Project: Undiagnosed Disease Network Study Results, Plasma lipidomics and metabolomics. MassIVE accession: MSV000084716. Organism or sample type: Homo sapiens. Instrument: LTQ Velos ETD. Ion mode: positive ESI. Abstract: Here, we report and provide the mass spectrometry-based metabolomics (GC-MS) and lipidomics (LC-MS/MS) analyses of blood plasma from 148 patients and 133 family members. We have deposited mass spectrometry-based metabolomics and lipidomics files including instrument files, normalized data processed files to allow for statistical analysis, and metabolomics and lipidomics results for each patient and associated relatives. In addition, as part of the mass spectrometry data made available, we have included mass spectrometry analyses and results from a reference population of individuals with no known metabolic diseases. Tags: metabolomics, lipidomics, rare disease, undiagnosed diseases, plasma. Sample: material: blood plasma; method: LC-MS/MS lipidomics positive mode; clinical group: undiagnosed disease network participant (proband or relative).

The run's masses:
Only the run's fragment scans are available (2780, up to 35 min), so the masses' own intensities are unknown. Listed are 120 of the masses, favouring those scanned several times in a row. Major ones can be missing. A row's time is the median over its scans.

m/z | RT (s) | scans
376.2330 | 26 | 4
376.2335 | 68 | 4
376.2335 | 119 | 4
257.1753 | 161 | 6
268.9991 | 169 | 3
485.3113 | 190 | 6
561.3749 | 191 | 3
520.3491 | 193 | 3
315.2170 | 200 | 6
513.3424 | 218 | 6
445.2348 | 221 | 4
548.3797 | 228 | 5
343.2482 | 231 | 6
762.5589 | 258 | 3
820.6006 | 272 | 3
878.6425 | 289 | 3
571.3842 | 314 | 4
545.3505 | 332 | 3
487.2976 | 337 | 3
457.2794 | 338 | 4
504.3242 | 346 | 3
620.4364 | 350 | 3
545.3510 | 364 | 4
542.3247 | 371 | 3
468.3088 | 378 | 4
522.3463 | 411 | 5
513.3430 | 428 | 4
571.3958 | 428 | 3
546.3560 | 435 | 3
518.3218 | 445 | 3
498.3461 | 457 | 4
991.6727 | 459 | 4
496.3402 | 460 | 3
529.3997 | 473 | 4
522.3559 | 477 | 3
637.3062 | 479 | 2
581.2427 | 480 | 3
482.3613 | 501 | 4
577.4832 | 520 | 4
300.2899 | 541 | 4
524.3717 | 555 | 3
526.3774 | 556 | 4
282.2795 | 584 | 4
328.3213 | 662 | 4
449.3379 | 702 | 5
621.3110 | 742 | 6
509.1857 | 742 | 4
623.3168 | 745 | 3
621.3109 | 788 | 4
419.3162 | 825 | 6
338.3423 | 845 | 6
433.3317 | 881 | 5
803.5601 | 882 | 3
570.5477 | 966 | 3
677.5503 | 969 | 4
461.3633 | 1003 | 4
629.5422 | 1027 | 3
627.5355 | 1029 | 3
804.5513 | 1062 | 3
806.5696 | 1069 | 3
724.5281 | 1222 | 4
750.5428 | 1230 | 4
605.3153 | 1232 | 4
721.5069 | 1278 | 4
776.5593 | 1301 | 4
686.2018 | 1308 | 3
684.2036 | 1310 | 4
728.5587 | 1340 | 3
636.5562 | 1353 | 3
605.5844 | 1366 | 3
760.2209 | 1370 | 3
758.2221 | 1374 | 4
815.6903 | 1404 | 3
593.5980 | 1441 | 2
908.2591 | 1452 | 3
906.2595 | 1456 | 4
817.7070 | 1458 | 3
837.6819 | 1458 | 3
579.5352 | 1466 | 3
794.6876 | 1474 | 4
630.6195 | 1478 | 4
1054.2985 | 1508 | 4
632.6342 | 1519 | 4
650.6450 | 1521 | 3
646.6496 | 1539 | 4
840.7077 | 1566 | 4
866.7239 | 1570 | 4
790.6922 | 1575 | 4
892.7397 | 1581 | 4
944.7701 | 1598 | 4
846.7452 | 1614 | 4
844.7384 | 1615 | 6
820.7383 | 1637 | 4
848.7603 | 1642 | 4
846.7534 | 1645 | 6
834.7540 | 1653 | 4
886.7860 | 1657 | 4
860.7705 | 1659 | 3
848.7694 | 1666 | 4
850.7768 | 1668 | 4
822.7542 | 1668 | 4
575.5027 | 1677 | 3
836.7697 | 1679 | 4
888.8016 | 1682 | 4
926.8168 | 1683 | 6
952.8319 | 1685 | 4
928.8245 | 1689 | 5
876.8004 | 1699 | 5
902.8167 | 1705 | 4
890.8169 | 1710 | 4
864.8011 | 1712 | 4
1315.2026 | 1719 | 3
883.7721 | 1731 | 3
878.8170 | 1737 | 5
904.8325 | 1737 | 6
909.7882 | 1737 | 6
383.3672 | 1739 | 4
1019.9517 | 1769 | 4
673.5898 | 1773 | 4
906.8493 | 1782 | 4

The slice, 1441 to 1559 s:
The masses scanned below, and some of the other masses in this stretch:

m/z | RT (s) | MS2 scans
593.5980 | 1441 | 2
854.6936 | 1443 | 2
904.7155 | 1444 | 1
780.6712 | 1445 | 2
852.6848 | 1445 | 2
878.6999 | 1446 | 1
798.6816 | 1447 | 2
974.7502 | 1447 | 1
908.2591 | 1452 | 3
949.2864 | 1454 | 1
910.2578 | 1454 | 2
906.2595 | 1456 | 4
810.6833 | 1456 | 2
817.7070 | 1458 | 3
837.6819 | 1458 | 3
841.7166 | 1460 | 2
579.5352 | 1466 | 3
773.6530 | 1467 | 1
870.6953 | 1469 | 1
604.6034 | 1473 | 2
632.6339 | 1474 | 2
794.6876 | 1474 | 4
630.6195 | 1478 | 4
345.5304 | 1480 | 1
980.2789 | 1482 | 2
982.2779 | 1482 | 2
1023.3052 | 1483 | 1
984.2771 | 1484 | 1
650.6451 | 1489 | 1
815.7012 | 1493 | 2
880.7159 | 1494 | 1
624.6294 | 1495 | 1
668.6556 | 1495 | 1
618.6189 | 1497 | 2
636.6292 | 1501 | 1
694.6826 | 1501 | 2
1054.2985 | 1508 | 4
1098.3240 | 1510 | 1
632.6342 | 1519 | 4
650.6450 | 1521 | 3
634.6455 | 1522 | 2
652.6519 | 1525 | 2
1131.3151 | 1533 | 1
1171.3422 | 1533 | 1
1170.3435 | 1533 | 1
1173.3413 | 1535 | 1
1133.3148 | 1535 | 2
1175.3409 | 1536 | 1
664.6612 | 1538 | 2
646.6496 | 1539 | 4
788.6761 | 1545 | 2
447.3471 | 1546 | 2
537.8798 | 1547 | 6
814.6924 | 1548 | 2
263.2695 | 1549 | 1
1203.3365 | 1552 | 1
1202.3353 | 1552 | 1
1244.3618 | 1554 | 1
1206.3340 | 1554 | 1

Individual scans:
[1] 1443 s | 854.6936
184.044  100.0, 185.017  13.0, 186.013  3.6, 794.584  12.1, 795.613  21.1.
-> Ion formula probably C50H95NO7P+. What was isolated is the M+2 isotope of that ion. Estimated probability 0.54.

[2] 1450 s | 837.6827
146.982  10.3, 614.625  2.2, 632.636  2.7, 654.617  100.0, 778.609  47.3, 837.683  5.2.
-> Likely the lipid SM 42:1;O2 (C47H95N2O6P, [M+Na]+). Estimated probability 0.83.
Peak formulas, by exact mass:
146.982: C2H5NaO4P+
778.609: C44H86NNaO6P+ loss of C3H9N
837.683: C47H95N2NaO6P+ precursor

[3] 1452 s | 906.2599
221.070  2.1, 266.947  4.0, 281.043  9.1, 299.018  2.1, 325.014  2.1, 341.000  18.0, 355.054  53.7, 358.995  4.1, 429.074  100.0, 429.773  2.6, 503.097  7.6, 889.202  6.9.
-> Reads as siloxane background ion. A better scan would help confirm this. Estimated probability 0.93.

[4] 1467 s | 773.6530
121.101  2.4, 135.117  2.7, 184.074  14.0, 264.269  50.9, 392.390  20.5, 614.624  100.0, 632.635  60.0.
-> The ion is C44H90N2O6P+. Estimated probability 1.00. Likely class: Organic phosphoric acids and derivatives.
Peak formulas, by exact mass:
184.074: C5H15NO4P+
264.269: C18H34N+
392.390: C26H50NO+
614.624: C42H80NO+
632.635: C42H82NO2+

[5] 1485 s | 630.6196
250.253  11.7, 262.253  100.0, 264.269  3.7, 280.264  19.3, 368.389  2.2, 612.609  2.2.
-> The ion is C42H80NO2+. Estimated probability 1.00. Likely class: Fatty Acyls.
Peak formulas, by exact mass:
250.253: C17H32N+
262.253: C18H32N+
280.264: C18H34NO+

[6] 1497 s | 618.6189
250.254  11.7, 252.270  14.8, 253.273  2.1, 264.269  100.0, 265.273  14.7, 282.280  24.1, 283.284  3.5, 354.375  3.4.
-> ceramide; Cer 18:1;O2/23:0; C41H81NO3; [M+H-H2O]+.
Peak formulas, by exact mass:
250.254: C17H32N+
252.270: C17H34N+
264.269: C18H34N+
282.280: C18H36NO+

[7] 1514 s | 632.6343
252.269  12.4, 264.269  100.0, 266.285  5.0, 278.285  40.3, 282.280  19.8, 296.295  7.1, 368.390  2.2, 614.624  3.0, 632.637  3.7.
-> Cer 42:1;O2, C42H83NO3, [M+H-H2O]+; ceramide by its class-specific fragments. Sum composition; the individual chains are not resolved.
Peak formulas, by exact mass:
252.269: C17H34N+
264.269: C18H34N+
266.285: C18H36N+
278.285: C19H36N+
282.280: C18H36NO+
296.295: C19H38NO+
632.637: C42H82NO2+ precursor

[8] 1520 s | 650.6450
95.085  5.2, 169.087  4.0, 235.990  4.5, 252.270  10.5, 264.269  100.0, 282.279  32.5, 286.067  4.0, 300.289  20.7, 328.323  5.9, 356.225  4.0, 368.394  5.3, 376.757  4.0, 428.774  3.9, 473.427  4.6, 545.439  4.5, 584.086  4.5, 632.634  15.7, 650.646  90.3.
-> Appears at about the same time as scan 7, and together they fit one molecule, C42H83NO3, as [M+H-H2O]+ there and [M+H]+ here. Fragments are those of a ceramide. Mass fits Cer 18:1;O2/24:0, C42H83NO3, as [M+H]+.
Peak formulas, by exact mass:
95.085: C7H11+
169.087: C9H13O3+
252.270: C17H34N+
264.269: C18H34N+
282.279: C18H36NO+
300.289: C18H38NO2+
328.323: C20H42NO2+
632.634: C42H82NO2+ loss of H2O
650.646: C42H84NO3+ precursor

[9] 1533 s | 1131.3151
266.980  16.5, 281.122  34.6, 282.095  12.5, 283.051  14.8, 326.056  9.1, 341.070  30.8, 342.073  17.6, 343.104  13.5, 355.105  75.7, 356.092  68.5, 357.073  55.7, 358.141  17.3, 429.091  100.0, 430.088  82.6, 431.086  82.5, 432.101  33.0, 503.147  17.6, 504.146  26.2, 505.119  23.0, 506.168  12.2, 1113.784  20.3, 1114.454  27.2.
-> Reads as siloxane background ion. A better scan would help confirm this. Estimated probability 0.93.

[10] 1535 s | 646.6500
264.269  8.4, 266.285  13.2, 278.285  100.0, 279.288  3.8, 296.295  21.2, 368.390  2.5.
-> The ion is C43H84NO2+. Estimated probability 0.99. Likely class: Sphingolipids.
Peak formulas, by exact mass:
264.269: C18H34N+
266.285: C18H36N+
278.285: C19H36N+
296.295: C19H38NO+

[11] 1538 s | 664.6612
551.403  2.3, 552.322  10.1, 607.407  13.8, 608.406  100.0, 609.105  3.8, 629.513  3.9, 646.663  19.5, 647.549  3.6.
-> The ion is C43H86NO3+. Some main peaks are unassigned, so the spectrum may be mixed.

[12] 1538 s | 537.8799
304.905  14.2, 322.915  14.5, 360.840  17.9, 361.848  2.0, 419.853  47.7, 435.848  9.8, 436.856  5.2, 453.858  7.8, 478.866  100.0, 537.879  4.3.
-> Reads as inorganic or metal-containing ion. Estimated probability 0.80.

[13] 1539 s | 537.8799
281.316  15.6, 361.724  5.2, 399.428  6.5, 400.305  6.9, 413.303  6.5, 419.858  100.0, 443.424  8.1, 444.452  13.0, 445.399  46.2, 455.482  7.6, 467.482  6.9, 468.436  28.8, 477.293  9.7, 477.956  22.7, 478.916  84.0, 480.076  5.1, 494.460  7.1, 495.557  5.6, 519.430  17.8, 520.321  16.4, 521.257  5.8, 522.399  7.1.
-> Reads as inorganic or metal-containing ion. A better scan would help confirm this. Estimated probability 0.78.

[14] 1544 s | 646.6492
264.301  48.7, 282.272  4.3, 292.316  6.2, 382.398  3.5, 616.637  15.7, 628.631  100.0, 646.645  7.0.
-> The ion is C43H84NO2+. A better scan would help confirm this.

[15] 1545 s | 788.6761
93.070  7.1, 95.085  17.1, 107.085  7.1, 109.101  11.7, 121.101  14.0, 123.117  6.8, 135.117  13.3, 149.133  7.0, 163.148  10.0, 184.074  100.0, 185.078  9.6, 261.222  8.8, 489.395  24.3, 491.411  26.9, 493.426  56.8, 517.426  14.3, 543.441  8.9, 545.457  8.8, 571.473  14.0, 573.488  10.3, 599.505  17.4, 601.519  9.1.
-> Level 3: TG 46:4 | C49H86O6 | [M+NH4]+.
Peak formulas, by exact mass:
93.070: C7H9+
95.085: C7H11+
107.085: C8H11+
109.101: C8H13+
121.101: C9H13+
123.117: C9H15+
135.117: C10H15+
149.133: C11H17+
163.148: C12H19+
261.222: C18H29O+
489.395: C31H53O4+
491.411: C31H55O4+
493.426: C31H57O4+
517.426: C33H57O4+
543.441: C35H59O4+
545.457: C35H61O4+
571.473: C37H63O4+
573.488: C37H65O4+
599.505: C39H67O4+
601.519: C39H69O4+

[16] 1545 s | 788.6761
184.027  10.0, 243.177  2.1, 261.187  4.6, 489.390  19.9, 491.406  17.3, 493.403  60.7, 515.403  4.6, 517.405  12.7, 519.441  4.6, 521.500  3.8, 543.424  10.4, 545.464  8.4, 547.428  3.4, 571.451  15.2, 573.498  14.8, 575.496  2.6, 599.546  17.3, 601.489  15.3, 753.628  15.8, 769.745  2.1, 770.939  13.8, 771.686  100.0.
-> Ion formula probably C49H90NO6+. Some main peaks are unassigned, so the spectrum may be mixed.

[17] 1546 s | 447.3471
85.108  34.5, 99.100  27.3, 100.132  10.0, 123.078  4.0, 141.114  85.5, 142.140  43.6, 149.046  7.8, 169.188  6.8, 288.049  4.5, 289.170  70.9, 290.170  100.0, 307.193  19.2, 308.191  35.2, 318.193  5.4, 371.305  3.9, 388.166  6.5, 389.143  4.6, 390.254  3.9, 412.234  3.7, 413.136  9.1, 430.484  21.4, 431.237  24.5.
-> Ion formula probably C28H47O4+. A better scan would help confirm this. Some main peaks are unassigned, so the spectrum may be mixed.

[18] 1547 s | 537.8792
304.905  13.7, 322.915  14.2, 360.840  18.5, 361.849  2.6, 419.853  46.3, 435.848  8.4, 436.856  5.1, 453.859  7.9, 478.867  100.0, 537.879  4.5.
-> Reads as inorganic or metal-containing ion. Estimated probability 0.80.

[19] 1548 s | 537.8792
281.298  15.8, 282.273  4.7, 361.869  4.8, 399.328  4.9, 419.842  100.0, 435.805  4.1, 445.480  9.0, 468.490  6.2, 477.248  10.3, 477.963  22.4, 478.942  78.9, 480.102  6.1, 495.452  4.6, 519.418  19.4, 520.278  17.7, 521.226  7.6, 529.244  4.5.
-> Reads as inorganic or metal-containing ion. A better scan would help confirm this. Estimated probability 0.78.

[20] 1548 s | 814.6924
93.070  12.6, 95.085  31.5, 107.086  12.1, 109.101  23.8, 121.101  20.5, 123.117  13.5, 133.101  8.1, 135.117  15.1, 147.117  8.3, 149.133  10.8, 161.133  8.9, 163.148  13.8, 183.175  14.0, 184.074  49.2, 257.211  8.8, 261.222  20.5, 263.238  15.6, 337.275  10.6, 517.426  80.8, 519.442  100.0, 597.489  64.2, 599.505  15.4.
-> Lipid: TG 48:5 (C51H88O6, [M+NH4]+). Only the total of carbons and double bonds is known.
Peak formulas, by exact mass:
93.070: C7H9+
95.085: C7H11+
107.086: C8H11+
109.101: C8H13+
121.101: C9H13+
123.117: C9H15+
133.101: C10H13+
135.117: C10H15+
147.117: C11H15+
149.133: C11H17+
161.133: C12H17+
163.148: C12H19+
183.175: C12H23O+
257.211: C15H29O3+
261.222: C18H29O+
263.238: C18H31O+
337.275: C21H37O3+
517.426: C33H57O4+
519.442: C33H59O4+
597.489: C39H65O4+
599.505: C39H67O4+

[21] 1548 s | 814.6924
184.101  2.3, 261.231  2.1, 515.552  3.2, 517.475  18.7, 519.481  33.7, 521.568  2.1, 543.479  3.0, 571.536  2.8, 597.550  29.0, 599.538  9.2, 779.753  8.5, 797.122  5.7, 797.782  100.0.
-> The ion is C51H92NO6+. A better scan would help confirm this. Some main peaks are unassigned, so the spectrum may be mixed.

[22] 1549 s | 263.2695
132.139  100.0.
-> Ion formula probably C14H35N2O2+. Estimated probability 0.74.
Peak formulas, by exact mass:
132.139: C7H18NO+

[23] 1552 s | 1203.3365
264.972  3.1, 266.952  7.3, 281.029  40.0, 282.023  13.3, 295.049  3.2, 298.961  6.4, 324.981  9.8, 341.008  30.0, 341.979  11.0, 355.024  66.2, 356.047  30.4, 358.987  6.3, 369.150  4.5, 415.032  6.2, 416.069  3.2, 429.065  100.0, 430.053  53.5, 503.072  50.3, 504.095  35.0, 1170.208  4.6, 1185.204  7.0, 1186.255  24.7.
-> Reads as siloxane background ion. A better scan would help confirm this. Estimated probability 0.93.

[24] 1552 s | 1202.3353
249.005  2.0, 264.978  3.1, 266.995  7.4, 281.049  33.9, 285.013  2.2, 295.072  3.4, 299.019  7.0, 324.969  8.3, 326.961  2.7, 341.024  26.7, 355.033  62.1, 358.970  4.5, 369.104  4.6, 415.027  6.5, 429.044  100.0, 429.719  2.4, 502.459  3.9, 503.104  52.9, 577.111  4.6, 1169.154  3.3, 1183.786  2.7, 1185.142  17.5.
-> Reads as siloxane background ion. A better scan would help confirm this. Estimated probability 0.93.

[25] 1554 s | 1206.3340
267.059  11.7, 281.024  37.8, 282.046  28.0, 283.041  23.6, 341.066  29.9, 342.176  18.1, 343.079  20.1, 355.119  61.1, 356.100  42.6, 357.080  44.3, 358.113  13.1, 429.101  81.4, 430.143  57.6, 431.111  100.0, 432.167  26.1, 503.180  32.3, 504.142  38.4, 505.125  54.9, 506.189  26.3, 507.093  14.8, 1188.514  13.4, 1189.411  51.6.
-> Reads as siloxane background ion. A better scan would help confirm this. Estimated probability 0.93.

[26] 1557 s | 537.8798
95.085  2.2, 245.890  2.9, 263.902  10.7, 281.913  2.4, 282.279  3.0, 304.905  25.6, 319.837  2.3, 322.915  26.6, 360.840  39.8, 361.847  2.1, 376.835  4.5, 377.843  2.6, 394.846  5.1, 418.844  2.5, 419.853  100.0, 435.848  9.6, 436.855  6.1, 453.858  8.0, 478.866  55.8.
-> Reads as inorganic or metal-containing ion. Estimated probability 0.80.

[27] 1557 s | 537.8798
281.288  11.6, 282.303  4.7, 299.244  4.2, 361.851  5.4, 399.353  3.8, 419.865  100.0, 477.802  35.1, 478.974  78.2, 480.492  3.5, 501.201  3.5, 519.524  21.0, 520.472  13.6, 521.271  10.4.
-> Reads as inorganic or metal-containing ion. Estimated probability 0.65.

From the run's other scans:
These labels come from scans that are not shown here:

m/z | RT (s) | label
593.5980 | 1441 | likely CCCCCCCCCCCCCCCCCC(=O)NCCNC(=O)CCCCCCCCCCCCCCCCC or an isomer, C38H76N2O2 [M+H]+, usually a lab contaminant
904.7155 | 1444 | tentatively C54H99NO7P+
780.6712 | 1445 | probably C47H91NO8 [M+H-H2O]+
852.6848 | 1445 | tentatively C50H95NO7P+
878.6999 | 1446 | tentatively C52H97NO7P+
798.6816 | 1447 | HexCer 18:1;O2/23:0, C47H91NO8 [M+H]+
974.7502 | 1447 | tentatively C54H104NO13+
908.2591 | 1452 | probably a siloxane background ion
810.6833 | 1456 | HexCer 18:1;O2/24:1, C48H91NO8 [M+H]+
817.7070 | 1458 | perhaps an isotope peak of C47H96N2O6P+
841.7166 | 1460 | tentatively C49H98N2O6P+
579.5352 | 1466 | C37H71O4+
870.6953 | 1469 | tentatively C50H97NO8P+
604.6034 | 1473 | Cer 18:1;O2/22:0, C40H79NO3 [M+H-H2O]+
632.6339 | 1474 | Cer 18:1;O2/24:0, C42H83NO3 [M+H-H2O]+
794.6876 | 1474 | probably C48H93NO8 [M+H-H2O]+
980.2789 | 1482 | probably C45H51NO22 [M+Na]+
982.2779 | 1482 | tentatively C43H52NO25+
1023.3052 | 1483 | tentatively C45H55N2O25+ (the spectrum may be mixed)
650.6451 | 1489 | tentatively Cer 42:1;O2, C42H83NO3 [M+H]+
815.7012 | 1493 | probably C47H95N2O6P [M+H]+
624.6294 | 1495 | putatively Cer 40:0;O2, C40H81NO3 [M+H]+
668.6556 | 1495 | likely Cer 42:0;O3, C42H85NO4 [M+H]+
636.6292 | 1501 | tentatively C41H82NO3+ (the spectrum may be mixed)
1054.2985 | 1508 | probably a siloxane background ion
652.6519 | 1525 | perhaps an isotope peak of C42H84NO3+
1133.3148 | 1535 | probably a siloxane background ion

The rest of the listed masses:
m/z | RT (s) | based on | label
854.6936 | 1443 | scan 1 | perhaps an isotope peak of C50H95NO7P+
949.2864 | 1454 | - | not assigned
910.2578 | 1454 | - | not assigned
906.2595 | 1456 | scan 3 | probably a siloxane background ion
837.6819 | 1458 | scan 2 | likely SM 42:1;O2, C47H95N2O6P [M+Na]+
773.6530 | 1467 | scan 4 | C44H90N2O6P+
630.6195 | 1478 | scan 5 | C42H80NO2+
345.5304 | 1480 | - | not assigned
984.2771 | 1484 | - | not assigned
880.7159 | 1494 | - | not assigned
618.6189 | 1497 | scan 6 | Cer 18:1;O2/23:0, C41H81NO3 [M+H-H2O]+
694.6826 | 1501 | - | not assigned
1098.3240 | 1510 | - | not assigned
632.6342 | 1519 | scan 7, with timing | probably [M+H-H2O]+ of the molecule that gives 650.6450 (Cer 18:1;O2/24:0)
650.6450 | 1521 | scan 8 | Cer 18:1;O2/24:0, C42H83NO3 [M+H]+
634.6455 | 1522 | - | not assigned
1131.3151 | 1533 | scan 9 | probably a siloxane background ion
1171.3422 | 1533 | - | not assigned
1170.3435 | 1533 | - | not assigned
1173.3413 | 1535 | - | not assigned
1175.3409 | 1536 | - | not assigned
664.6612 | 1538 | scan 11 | probably C43H86NO3+ (the spectrum may be mixed)
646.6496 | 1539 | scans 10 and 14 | C43H84NO2+
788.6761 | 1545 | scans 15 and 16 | TG 46:4, C49H86O6 [M+NH4]+
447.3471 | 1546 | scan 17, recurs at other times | tentatively C28H47O4+ (the spectrum may be mixed) (perhaps background, or a peak's tail)
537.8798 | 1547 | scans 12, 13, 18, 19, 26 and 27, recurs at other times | probably an inorganic or metal-containing ion (perhaps background, or a peak's tail)
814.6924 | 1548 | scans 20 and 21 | TG 48:5, C51H88O6 [M+NH4]+
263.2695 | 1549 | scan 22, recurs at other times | tentatively C14H35N2O2+ (perhaps background, or a peak's tail)
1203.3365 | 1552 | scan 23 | probably a siloxane background ion
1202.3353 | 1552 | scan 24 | probably a siloxane background ion
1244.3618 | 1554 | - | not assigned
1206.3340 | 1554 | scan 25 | probably a siloxane background ion

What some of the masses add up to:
- At 1521 s, 2 masses probably come from one molecule, Cer 18:1;O2/24:0 (C42H83NO3): 650.6450 [M+H]+ and 632.6342 [M+H-H2O]+.